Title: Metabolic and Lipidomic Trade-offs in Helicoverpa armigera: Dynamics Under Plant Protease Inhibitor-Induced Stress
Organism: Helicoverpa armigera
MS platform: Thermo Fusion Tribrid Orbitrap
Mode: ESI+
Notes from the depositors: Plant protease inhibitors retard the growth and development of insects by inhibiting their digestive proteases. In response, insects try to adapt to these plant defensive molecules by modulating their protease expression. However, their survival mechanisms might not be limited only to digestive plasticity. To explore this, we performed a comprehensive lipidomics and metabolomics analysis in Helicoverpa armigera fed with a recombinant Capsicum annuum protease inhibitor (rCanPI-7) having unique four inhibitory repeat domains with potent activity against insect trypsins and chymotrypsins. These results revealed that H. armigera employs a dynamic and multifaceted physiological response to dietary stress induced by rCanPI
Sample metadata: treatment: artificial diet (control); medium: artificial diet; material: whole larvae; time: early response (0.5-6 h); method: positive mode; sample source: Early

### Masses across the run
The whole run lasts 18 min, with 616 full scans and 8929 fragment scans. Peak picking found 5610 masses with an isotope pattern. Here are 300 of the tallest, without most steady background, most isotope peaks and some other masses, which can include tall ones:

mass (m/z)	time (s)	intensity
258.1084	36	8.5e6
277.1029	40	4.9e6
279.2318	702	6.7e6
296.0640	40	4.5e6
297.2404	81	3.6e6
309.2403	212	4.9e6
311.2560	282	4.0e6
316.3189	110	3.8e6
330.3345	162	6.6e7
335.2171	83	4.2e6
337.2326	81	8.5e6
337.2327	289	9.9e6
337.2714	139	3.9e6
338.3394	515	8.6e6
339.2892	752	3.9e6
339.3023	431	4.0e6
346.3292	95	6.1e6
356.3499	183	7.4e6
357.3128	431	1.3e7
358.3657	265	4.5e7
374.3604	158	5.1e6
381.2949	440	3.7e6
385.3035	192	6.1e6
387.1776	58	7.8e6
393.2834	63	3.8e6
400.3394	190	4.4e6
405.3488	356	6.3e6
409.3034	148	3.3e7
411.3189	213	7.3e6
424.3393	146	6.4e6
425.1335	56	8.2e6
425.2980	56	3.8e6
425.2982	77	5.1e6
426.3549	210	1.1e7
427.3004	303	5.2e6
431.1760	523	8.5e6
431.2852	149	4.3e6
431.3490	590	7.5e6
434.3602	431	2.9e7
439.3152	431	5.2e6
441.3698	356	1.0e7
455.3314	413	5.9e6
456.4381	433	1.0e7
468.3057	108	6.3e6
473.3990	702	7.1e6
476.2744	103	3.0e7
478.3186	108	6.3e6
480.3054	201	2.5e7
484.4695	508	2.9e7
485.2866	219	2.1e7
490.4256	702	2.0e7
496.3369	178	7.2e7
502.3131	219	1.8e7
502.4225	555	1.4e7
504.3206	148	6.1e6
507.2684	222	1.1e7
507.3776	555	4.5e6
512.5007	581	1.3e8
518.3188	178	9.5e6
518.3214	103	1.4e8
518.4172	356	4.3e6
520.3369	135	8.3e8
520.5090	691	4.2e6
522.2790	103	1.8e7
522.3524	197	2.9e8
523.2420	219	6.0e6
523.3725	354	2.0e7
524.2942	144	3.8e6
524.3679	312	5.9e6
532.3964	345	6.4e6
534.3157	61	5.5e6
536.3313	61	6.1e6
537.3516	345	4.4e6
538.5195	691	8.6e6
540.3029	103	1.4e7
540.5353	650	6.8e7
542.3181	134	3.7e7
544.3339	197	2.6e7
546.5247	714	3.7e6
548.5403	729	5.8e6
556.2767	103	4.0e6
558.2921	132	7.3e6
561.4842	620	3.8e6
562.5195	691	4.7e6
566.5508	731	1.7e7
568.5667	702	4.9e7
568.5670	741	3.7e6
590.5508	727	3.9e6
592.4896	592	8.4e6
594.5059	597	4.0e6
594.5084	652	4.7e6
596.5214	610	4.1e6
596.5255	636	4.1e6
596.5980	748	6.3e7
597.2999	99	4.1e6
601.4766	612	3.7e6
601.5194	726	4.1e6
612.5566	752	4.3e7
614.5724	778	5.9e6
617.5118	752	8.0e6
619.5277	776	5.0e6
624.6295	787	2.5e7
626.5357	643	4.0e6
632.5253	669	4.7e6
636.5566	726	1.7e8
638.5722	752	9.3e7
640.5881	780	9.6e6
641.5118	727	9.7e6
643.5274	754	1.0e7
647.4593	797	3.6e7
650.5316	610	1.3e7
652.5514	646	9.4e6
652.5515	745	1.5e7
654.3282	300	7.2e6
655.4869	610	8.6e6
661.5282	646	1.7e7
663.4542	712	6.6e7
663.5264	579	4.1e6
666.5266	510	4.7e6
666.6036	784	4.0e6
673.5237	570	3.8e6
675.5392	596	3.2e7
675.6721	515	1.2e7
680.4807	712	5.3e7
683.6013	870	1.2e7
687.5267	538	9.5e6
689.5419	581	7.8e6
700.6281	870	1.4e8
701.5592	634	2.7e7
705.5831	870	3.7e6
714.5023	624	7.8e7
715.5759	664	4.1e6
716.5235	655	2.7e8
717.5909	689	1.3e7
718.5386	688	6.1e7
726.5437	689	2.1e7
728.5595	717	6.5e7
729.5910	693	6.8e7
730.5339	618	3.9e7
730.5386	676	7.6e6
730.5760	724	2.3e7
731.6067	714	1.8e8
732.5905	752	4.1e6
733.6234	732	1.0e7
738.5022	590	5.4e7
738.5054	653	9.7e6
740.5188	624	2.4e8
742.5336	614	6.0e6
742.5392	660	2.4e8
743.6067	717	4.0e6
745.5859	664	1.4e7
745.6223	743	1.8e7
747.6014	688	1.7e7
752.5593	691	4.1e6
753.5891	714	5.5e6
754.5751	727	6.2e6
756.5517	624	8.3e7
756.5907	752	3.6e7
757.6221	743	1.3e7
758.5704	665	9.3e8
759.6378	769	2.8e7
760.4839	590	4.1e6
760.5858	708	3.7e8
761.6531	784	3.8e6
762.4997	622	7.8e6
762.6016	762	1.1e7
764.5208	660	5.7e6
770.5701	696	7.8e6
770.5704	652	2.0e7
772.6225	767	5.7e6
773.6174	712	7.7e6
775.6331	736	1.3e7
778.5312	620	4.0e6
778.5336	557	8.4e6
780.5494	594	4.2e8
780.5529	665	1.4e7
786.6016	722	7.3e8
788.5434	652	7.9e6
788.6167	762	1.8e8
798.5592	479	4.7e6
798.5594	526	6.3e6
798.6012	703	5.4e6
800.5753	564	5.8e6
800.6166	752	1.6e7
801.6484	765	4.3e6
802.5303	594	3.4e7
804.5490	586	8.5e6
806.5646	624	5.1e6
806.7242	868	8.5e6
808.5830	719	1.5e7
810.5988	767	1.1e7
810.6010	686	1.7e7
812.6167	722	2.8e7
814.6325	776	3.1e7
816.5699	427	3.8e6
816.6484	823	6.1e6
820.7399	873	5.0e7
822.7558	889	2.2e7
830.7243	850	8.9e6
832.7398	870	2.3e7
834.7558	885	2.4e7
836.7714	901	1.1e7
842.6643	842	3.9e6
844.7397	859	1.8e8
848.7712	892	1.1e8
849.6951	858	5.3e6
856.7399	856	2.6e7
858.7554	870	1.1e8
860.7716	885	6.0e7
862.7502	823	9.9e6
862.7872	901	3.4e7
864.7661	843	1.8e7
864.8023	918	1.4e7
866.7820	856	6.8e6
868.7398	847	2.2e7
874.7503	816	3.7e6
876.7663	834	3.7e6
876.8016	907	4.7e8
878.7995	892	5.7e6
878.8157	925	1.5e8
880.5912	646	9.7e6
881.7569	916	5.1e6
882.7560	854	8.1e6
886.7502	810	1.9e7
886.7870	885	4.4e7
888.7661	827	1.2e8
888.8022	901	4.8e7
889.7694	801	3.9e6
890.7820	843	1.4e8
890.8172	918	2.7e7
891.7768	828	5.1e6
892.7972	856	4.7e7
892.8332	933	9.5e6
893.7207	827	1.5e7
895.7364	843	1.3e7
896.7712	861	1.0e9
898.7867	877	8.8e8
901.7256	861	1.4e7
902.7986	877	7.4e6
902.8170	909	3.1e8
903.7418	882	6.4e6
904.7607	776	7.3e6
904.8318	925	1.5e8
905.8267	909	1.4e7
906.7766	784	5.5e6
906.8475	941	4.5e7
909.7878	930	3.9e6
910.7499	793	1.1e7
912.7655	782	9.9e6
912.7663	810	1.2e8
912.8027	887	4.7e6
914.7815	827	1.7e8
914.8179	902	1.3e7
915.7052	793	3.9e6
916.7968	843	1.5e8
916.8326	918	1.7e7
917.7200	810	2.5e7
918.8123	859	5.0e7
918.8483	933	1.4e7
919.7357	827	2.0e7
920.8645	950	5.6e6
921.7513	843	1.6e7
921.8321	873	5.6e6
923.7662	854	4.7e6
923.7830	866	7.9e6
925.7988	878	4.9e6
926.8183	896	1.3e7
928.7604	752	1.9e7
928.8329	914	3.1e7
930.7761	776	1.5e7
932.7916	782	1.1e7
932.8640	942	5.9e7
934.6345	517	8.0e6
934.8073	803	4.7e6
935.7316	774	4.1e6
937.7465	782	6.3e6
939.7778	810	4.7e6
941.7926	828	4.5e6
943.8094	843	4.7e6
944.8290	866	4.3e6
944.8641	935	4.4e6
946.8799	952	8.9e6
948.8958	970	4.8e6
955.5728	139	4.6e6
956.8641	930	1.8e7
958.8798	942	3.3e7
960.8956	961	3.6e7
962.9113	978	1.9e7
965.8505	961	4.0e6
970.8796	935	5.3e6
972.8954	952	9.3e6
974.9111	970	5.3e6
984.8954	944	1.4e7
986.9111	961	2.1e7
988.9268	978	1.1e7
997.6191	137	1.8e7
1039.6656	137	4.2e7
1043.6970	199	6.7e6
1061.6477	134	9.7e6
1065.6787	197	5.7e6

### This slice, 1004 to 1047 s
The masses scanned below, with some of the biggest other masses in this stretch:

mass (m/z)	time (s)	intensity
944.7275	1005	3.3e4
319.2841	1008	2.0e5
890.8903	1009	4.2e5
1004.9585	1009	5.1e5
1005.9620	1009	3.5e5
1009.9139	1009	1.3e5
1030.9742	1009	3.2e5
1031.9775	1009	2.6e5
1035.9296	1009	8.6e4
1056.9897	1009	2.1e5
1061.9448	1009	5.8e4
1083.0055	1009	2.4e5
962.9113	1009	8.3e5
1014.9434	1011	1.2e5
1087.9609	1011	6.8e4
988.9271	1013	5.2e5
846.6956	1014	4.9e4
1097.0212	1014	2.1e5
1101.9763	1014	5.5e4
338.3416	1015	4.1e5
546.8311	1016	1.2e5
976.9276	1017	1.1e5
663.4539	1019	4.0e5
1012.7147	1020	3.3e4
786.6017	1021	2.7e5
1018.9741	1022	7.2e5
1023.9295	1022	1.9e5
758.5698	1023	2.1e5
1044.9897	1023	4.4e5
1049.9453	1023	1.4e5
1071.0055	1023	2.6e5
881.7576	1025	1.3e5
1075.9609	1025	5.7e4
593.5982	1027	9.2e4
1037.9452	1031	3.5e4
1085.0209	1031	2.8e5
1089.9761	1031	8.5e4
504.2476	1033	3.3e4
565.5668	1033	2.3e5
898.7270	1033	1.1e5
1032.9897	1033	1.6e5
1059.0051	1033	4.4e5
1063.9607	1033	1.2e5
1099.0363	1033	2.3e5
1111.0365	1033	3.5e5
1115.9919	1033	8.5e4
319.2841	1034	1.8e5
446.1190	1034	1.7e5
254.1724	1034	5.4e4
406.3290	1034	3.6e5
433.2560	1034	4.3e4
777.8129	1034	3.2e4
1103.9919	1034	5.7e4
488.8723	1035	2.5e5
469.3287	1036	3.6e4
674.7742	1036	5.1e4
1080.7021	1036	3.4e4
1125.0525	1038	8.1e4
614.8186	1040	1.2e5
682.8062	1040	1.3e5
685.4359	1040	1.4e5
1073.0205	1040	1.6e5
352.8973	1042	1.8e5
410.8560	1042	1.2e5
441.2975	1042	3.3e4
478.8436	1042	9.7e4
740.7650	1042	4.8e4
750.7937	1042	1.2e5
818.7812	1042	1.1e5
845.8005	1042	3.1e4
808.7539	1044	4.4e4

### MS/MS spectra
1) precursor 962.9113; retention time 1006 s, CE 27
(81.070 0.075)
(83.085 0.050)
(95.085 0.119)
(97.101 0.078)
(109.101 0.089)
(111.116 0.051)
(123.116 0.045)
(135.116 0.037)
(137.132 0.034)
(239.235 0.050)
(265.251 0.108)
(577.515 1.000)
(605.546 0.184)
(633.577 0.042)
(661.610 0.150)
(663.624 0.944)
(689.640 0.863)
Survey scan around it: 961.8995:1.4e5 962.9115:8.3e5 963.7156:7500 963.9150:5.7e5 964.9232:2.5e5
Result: [M+NH4]+ of TG 58:1, C61H116O6 (rule-based lipid annotation).
Peaks:
- m/z 81.070 C6H9+
- m/z 83.085 C6H11+
- m/z 95.085 C7H11+
- m/z 97.101 C7H13+
- m/z 109.101 C8H13+
- m/z 111.116 C8H15+
- m/z 123.116 C9H15+
- m/z 239.235 C16H31O+
- m/z 265.251 C18H33O+
- m/z 577.515 C37H69O4+
- m/z 605.546 C39H73O4+
- m/z 633.577 C41H77O4+
- m/z 661.610 C43H81O4+
- m/z 663.624 C43H83O4+
- m/z 689.640 C45H85O4+

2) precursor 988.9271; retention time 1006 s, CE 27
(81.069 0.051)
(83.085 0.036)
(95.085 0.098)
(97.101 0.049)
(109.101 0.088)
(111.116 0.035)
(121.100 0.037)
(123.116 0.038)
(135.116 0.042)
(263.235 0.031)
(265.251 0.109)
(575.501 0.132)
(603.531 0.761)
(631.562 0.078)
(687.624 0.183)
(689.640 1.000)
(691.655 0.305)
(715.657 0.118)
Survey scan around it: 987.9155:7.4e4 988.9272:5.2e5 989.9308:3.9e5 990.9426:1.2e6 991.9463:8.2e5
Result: triacylglycerol; TG 60:2; C63H118O6; [M+NH4]+. Only the total of carbons and double bonds is known.
Peaks:
- m/z 81.069 C6H9+
- m/z 95.085 C7H11+
- m/z 97.101 C7H13+
- m/z 109.101 C8H13+
- m/z 135.116 C10H15+
- m/z 265.251 C18H33O+
- m/z 575.501 C37H67O4+
- m/z 603.531 C39H71O4+
- m/z 631.562 C41H75O4+
- m/z 687.624 C45H83O4+
- m/z 689.640 C45H85O4+
- m/z 691.655 C45H87O4+
- m/z 715.657 C47H87O4+

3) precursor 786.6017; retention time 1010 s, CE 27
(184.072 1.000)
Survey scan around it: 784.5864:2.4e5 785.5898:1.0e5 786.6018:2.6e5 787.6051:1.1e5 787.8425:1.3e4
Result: The ion is C44H85NO8P+. Class: Glycerophospholipids.
Peaks:
- m/z 184.072 C5H15NO4P+

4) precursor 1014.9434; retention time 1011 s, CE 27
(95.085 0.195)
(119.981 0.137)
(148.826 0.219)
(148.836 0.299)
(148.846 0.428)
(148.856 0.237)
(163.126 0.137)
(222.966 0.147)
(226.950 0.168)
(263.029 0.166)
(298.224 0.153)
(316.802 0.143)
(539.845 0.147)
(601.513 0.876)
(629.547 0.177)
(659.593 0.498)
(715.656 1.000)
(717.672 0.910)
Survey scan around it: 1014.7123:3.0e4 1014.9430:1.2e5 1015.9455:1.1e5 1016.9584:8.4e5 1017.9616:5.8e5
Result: Lipid: TG 62:3 (C65H120O6, [M+NH4]+). Only the total of carbons and double bonds is known.
Peaks:
- m/z 95.085 C7H11+
- m/z 601.513 C39H69O4+
- m/z 629.547 C41H73O4+
- m/z 659.593 C43H79O4+
- m/z 715.656 C47H87O4+
- m/z 717.672 C47H89O4+

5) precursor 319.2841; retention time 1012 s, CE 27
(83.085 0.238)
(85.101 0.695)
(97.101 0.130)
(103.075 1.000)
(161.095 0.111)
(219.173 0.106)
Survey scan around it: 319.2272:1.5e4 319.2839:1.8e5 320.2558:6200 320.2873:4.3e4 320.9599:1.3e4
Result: Likely formula C18H38O4 ([M+H]+, ion C18H39O4+). Class: Organooxygen compounds.
Ranked candidates for C18H38O4 [M+H]+:
- 0.11 1-[2-[2-(2-methoxyethoxy)ethoxy]ethoxy]undecane, CCCCCCCCCCCOCCOCCOCCOC
- 0.89 something else
Peaks:
- m/z 83.085 C6H11+
- m/z 85.101 C6H13+
- m/z 97.101 C7H13+
- m/z 103.075 C5H11O2+

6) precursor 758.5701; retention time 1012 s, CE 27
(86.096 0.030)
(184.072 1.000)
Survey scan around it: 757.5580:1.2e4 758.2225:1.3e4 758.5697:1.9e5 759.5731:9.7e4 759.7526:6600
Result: Lipid PC 34:2 (C42H80NO8P, [M+H]+); chains and positions are not fixed.
Peaks:
- m/z 184.072 C5H15NO4P+

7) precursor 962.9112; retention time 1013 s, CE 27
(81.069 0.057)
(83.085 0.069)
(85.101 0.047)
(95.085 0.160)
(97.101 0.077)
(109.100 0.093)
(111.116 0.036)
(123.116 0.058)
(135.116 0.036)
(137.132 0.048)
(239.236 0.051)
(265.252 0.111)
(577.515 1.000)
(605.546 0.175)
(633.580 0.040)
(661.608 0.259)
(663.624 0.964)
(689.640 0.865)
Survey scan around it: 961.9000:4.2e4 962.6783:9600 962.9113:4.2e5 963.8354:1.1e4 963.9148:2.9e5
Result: triacylglycerol; TG 58:1; C61H116O6; [M+NH4]+. Sum composition; the individual chains are not resolved.
Peaks:
- m/z 81.069 C6H9+
- m/z 83.085 C6H11+
- m/z 85.101 C6H13+
- m/z 95.085 C7H11+
- m/z 97.101 C7H13+
- m/z 109.100 C8H13+
- m/z 123.116 C9H15+
- m/z 137.132 C10H17+
- m/z 239.236 C16H31O+
- m/z 265.252 C18H33O+
- m/z 577.515 C37H69O4+
- m/z 605.546 C39H73O4+
- m/z 661.608 C43H81O4+
- m/z 663.624 C43H83O4+
- m/z 689.640 C45H85O4+

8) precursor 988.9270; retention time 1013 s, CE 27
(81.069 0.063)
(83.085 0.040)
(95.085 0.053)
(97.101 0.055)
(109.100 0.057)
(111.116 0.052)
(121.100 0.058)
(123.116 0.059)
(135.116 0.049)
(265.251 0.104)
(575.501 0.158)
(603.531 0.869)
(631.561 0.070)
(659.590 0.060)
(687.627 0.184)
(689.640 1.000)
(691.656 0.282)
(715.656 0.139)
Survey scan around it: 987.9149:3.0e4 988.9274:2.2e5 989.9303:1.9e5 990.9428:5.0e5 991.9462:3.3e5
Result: Level 3: TG 60:2 | C63H118O6 | [M+NH4]+. Only the total of carbons and double bonds is known.
Peaks:
- m/z 81.069 C6H9+
- m/z 95.085 C7H11+
- m/z 97.101 C7H13+
- m/z 109.100 C8H13+
- m/z 111.116 C8H15+
- m/z 121.100 C9H13+
- m/z 123.116 C9H15+
- m/z 135.116 C10H15+
- m/z 265.251 C18H33O+
- m/z 575.501 C37H67O4+
- m/z 603.531 C39H71O4+
- m/z 631.561 C41H75O4+
- m/z 659.590 C43H79O4+
- m/z 687.627 C45H83O4+
- m/z 689.640 C45H85O4+
- m/z 691.656 C45H87O4+
- m/z 715.656 C47H87O4+

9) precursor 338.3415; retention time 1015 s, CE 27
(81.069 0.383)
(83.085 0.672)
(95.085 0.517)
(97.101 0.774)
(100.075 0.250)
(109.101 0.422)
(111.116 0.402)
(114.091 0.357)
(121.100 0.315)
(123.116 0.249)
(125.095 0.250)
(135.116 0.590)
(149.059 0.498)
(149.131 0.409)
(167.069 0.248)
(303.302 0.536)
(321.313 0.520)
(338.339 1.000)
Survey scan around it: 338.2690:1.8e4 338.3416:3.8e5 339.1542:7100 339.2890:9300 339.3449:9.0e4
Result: Tentative: FA 22:1 amide (C22H43NO, [M+H]+). Belongs to fatty acid amide.
Peaks:
- m/z 81.069 C6H9+
- m/z 83.085 C6H11+
- m/z 95.085 C7H11+
- m/z 97.101 C7H13+
- m/z 100.075 C5H10NO+
- m/z 109.101 C8H13+
- m/z 111.116 C8H15+
- m/z 114.091 C6H12NO+
- m/z 121.100 C9H13+
- m/z 123.116 C9H15+
- m/z 125.095 C8H13O+
- m/z 135.116 C10H15+
- m/z 149.131 C11H17+
- m/z 303.302 C22H39+ (loss of H2O + NH3)
- m/z 321.313 C22H41O+ (loss of NH3)
- m/z 338.339 C22H44NO+ (precursor)

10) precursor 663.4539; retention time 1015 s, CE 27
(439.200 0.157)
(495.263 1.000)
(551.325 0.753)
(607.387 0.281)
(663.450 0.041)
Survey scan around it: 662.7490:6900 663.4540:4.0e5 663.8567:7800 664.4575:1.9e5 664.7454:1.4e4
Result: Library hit: Tris(2,4-di-tert-butylphenyl)phosphate; C42H63O4P; [M+H]+; CC(C)(C)c1ccc(OP(=O)(Oc2ccc(C(C)(C)C)cc2C(C)(C)C)Oc2ccc(C(C)(C)C)cc2C(C)(C)C)c(C(C)(C)C)c1. Class: Organic acids and derivatives / Organic phosphoric acids and derivatives.
Peaks:
- m/z 439.200 C26H32O4P+
- m/z 495.263 C30H40O4P+
- m/z 551.325 C34H48O4P+
- m/z 607.387 C38H56O4P+ (loss of C4H8)
- m/z 663.450 C42H64O4P+ (precursor)

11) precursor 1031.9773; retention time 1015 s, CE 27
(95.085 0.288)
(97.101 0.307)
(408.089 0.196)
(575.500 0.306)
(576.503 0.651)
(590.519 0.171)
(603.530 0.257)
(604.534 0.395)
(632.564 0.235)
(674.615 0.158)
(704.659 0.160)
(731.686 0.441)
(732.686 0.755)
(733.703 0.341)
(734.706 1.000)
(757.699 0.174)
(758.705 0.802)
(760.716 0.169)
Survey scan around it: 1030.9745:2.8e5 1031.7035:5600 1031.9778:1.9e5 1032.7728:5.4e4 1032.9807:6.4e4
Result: Tentative composition C66H128NO6+. What was isolated is the M+1 isotope of that ion.

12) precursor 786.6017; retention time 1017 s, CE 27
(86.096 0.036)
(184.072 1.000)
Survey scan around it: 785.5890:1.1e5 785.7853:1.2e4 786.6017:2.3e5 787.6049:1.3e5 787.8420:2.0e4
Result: The ion is C44H85NO8P+. Class: Glycerophospholipids.
Peaks:
- m/z 184.072 C5H15NO4P+

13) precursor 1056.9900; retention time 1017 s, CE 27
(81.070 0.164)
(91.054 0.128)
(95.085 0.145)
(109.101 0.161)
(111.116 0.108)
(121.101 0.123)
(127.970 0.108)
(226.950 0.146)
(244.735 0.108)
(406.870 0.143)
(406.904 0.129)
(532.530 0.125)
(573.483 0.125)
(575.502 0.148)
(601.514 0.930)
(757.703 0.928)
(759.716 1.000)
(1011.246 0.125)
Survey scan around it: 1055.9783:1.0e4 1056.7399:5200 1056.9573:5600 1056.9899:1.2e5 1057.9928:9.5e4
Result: Tentative composition C68H130NO6+.
Peaks:
- m/z 81.070 C6H9+
- m/z 91.054 C7H7+
- m/z 95.085 C7H11+
- m/z 109.101 C8H13+
- m/z 111.116 C8H15+
- m/z 121.101 C9H13+
- m/z 601.514 C39H69O4+
- m/z 757.703 C50H93O4+
- m/z 759.716 C50H95O4+

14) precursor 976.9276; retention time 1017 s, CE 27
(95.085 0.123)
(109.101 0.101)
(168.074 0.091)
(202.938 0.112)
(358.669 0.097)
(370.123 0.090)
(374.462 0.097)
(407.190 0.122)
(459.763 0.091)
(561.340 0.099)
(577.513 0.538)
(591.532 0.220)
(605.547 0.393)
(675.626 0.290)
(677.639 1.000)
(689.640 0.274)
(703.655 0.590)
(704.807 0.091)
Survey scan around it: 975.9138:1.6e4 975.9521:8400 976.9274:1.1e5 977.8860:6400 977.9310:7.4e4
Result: Lipid: TG 59:1 (C62H118O6, [M+NH4]+). Only the total of carbons and double bonds is known.
Peaks:
- m/z 95.085 C7H11+
- m/z 109.101 C8H13+
- m/z 577.513 C37H69O4+
- m/z 591.532 C38H71O4+
- m/z 605.547 C39H73O4+
- m/z 675.626 C44H83O4+
- m/z 677.639 C44H85O4+
- m/z 689.640 C45H85O4+
- m/z 703.655 C46H87O4+

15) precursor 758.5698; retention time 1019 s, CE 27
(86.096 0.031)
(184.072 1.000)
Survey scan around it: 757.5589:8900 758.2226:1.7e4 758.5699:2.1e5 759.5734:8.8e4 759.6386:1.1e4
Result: Fragments are those of a phosphatidylcholine. Mass fits PC 34:2, C42H80NO8P, as [M+H]+. Only the total of carbons and double bonds is known.
Peaks:
- m/z 184.072 C5H15NO4P+

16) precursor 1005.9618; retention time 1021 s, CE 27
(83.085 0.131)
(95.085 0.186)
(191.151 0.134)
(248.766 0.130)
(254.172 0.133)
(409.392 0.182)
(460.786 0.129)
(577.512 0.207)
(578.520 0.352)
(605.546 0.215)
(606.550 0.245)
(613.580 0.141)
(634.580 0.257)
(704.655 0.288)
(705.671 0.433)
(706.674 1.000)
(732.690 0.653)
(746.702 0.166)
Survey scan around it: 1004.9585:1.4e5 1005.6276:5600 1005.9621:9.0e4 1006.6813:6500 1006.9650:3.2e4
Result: The ion is C63H125N2O6+. This ion alone may not settle the call.
Peaks:
- m/z 83.085 C6H11+
- m/z 95.085 C7H11+
- m/z 254.172 C14H24NO3+
- m/z 613.580 C37H77N2O4+
- m/z 704.655 C45H86NO4+
- m/z 705.671 C46H89O4+
- m/z 746.702 C48H92NO4+

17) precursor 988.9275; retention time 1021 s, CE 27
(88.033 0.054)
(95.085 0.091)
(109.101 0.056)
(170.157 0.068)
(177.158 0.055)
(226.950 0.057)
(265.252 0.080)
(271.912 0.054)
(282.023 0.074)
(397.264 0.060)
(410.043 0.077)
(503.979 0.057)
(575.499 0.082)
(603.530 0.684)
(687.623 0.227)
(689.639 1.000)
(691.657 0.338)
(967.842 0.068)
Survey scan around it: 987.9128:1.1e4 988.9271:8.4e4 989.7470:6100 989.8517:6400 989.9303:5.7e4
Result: triacylglycerol; TG 60:2; C63H118O6; [M+NH4]+.
Peaks:
- m/z 95.085 C7H11+
- m/z 109.101 C8H13+
- m/z 265.252 C18H33O+
- m/z 575.499 C37H67O4+
- m/z 603.530 C39H71O4+
- m/z 687.623 C45H83O4+
- m/z 689.639 C45H85O4+
- m/z 691.657 C45H87O4+

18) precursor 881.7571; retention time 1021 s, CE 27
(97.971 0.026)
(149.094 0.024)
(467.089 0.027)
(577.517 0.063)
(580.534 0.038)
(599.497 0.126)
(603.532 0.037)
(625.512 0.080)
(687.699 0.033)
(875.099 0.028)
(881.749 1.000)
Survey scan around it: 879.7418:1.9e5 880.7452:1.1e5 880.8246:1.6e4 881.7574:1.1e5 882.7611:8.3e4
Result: Likely formula C55H102O6 ([M+Na]+, ion C55H102NaO6+). Class: Glycerolipids.
Peaks:
- m/z 625.512 C39H70NaO4+
- m/z 881.749 C55H102NaO6+ (precursor)

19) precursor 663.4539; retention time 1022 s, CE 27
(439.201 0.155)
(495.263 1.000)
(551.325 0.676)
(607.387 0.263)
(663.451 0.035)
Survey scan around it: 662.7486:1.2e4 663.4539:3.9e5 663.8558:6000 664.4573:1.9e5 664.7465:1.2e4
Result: [M+H]+ of Tris(2,4-di-tert-butylphenyl)phosphate (C42H63O4P); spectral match. CC(C)(C)c1ccc(OP(=O)(Oc2ccc(C(C)(C)C)cc2C(C)(C)C)Oc2ccc(C(C)(C)C)cc2C(C)(C)C)c(C(C)(C)C)c1. (Organic acids and derivatives / Organic phosphoric acids and derivatives).
Peaks:
- m/z 439.201 C26H32O4P+
- m/z 495.263 C30H40O4P+
- m/z 551.325 C34H48O4P+
- m/z 607.387 C38H56O4P+ (loss of C4H8)
- m/z 663.451 C42H64O4P+ (precursor)

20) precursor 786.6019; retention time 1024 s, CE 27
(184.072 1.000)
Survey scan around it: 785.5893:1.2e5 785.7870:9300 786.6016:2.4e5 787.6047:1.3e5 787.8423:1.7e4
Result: The ion is C44H85NO8P+. Class: Glycerophospholipids.
Peaks:
- m/z 184.072 C5H15NO4P+

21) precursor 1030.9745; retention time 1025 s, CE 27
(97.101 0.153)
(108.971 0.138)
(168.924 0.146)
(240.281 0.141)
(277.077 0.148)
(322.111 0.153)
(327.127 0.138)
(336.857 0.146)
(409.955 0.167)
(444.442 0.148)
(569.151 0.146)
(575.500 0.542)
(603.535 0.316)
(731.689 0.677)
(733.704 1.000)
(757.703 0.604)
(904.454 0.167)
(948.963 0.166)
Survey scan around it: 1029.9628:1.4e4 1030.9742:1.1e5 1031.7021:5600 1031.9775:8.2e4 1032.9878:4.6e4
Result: Tentative composition C66H128NO6+.
Peaks:
- m/z 97.101 C7H13+
- m/z 444.442 C27H58NO3+
- m/z 575.500 C37H67O4+
- m/z 603.535 C39H71O4+
- m/z 731.689 C48H91O4+
- m/z 733.704 C48H93O4+
- m/z 757.703 C50H93O4+
- m/z 948.963 C62H126NO4+ (loss of C4H2O2)

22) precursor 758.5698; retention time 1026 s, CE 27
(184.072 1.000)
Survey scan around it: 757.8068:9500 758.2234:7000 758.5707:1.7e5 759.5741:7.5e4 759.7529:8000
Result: Lipid PC 34:2 (C42H80NO8P, [M+H]+); chains and positions are not fixed.
Peaks:
- m/z 184.072 C5H15NO4P+

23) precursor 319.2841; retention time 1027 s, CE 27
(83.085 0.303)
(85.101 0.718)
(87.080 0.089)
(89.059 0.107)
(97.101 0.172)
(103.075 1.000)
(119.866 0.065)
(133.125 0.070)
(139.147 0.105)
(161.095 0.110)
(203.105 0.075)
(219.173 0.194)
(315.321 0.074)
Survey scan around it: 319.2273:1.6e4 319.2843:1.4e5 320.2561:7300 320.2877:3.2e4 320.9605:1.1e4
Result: Likely formula C18H38O4 ([M+H]+, ion C18H39O4+). Class: Organooxygen compounds.
Ranked candidates for C18H38O4 [M+H]+:
- 0.11 1-[2-[2-(2-methoxyethoxy)ethoxy]ethoxy]undecane, CCCCCCCCCCCOCCOCCOCCOC
- 0.89 something else
Peaks:
- m/z 83.085 C6H11+
- m/z 85.101 C6H13+
- m/z 87.080 C5H11O+
- m/z 97.101 C7H13+
- m/z 103.075 C5H11O2+
- m/z 139.147 C10H19+

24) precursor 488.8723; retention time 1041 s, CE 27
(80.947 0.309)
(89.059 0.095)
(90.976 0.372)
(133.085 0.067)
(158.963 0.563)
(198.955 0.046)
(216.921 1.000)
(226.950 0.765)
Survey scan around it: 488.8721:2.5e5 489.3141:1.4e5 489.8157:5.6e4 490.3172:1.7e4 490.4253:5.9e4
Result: Likely inorganic or metal-containing ion.

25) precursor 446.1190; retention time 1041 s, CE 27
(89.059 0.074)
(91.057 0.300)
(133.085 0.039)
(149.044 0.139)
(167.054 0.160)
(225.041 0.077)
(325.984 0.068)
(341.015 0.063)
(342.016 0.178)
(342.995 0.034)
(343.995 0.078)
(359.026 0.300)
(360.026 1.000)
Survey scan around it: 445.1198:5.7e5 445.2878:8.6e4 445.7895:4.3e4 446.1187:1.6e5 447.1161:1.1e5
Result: Likely siloxane background ion. A better scan would help confirm this.

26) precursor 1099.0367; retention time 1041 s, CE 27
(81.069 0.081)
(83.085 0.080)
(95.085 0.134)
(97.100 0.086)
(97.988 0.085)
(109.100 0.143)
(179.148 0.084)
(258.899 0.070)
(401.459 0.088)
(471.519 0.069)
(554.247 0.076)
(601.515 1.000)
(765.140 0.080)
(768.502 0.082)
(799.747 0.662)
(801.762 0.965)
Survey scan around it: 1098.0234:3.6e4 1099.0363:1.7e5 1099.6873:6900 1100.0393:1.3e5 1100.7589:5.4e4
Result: The ion is C71H136NO6+. Class: Glycerolipids.
Peaks:
- m/z 81.069 C6H9+
- m/z 83.085 C6H11+
- m/z 95.085 C7H11+
- m/z 97.100 C7H13+
- m/z 109.100 C8H13+
- m/z 799.747 C53H99O4+
- m/z 801.762 C53H101O4+

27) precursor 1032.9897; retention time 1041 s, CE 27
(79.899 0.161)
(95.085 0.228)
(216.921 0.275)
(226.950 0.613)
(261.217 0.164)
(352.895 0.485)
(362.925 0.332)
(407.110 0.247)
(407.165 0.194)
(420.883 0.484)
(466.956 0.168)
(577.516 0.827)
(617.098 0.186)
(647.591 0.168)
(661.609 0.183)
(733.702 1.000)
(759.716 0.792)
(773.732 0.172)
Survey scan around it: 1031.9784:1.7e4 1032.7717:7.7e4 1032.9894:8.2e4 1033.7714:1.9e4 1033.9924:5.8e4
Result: Tentative composition C66H130NO6+.

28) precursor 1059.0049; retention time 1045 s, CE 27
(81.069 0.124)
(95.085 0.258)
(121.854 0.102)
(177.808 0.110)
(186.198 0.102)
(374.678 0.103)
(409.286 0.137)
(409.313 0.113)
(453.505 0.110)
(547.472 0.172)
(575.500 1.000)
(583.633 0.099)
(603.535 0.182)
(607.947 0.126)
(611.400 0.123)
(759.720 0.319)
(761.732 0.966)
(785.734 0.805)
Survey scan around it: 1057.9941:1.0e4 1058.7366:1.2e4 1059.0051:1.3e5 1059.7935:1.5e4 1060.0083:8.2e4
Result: The ion is C68H132NO6+. Class: Glycerolipids.
Peaks:
- m/z 81.069 C6H9+
- m/z 95.085 C7H11+
- m/z 603.535 C39H71O4+
- m/z 759.720 C50H95O4+
- m/z 761.732 C50H97O4+
- m/z 785.734 C52H97O4+

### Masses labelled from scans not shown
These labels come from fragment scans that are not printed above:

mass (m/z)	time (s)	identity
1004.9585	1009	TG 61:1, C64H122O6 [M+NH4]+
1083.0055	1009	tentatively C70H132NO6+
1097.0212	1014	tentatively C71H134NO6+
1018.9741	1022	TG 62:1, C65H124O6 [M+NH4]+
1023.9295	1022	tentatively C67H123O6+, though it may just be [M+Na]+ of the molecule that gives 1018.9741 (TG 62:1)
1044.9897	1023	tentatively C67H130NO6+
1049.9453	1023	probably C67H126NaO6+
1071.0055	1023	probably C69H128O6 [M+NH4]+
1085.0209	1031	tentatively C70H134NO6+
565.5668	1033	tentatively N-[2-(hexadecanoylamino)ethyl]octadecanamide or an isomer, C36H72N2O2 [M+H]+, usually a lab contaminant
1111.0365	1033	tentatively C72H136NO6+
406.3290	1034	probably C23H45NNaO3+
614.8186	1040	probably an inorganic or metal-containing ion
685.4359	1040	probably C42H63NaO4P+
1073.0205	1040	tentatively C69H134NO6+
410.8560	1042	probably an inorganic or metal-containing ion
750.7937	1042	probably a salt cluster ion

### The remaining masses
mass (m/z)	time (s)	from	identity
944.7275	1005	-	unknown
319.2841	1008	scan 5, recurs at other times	probably C18H38O4 [M+H]+ (perhaps background, or a peak's tail)
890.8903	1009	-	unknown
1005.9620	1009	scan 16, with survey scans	probably an isotope peak of 1004.9585, and not the ion that its scan alone suggests
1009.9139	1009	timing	probably [M+Na]+ of the molecule that gives 1004.9585 (TG 61:1)
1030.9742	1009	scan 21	tentatively C66H128NO6+
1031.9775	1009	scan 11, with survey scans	probably an isotope peak of 1030.9742
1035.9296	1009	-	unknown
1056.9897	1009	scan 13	tentatively C68H130NO6+
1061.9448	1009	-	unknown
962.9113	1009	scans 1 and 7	TG 58:1, C61H116O6 [M+NH4]+
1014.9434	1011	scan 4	TG 62:3, C65H120O6 [M+NH4]+
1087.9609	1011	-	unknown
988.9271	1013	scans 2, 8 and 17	TG 60:2, C63H118O6 [M+NH4]+
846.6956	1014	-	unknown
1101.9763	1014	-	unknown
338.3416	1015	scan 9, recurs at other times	tentatively FA 22:1 amide or an isomer, C22H43NO [M+H]+, usually a lab contaminant (perhaps background, or a peak's tail)
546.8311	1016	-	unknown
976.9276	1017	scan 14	TG 59:1, C62H118O6 [M+NH4]+
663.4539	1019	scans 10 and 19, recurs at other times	putatively Tris(2,4-di-tert-butylphenyl)phosphate, C42H63O4P [M+H]+, usually a lab contaminant (perhaps background, or a peak's tail)
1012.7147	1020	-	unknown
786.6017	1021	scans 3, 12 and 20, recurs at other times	C44H85NO8P+ (perhaps background, or a peak's tail)
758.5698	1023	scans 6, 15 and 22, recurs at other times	PC 34:2, C42H80NO8P [M+H]+ (perhaps background, or a peak's tail)
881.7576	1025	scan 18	probably C55H102O6 [M+Na]+
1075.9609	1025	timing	probably [M+Na]+ of the molecule that gives 1071.0055 (C69H128O6)
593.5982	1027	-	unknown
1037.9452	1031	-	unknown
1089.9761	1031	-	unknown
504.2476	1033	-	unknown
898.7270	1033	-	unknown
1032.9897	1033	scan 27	tentatively C66H130NO6+
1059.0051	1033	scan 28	C68H132NO6+
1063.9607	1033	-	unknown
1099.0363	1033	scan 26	C71H136NO6+
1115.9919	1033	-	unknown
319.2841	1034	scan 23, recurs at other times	probably C18H38O4 [M+H]+ (perhaps background, or a peak's tail)
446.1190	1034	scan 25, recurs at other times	probably a siloxane background ion (perhaps background, or a peak's tail)
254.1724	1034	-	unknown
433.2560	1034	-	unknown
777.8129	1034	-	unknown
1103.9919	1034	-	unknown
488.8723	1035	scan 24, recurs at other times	probably an inorganic or metal-containing ion (perhaps background, or a peak's tail)
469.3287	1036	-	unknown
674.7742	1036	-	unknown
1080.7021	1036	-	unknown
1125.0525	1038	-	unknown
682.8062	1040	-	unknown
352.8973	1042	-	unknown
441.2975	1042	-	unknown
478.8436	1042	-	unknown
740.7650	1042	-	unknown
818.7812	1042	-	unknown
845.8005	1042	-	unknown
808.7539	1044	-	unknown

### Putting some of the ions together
- At 1009 s, 2 masses probably come from one molecule, TG 61:1 (C64H122O6): 1004.9585 [M+NH4]+ and 1009.9139 [M+Na]+.
- At 1023 s, 2 masses probably come from one molecule, C69H128O6: 1071.0055 [M+NH4]+ and 1075.9609 [M+Na]+.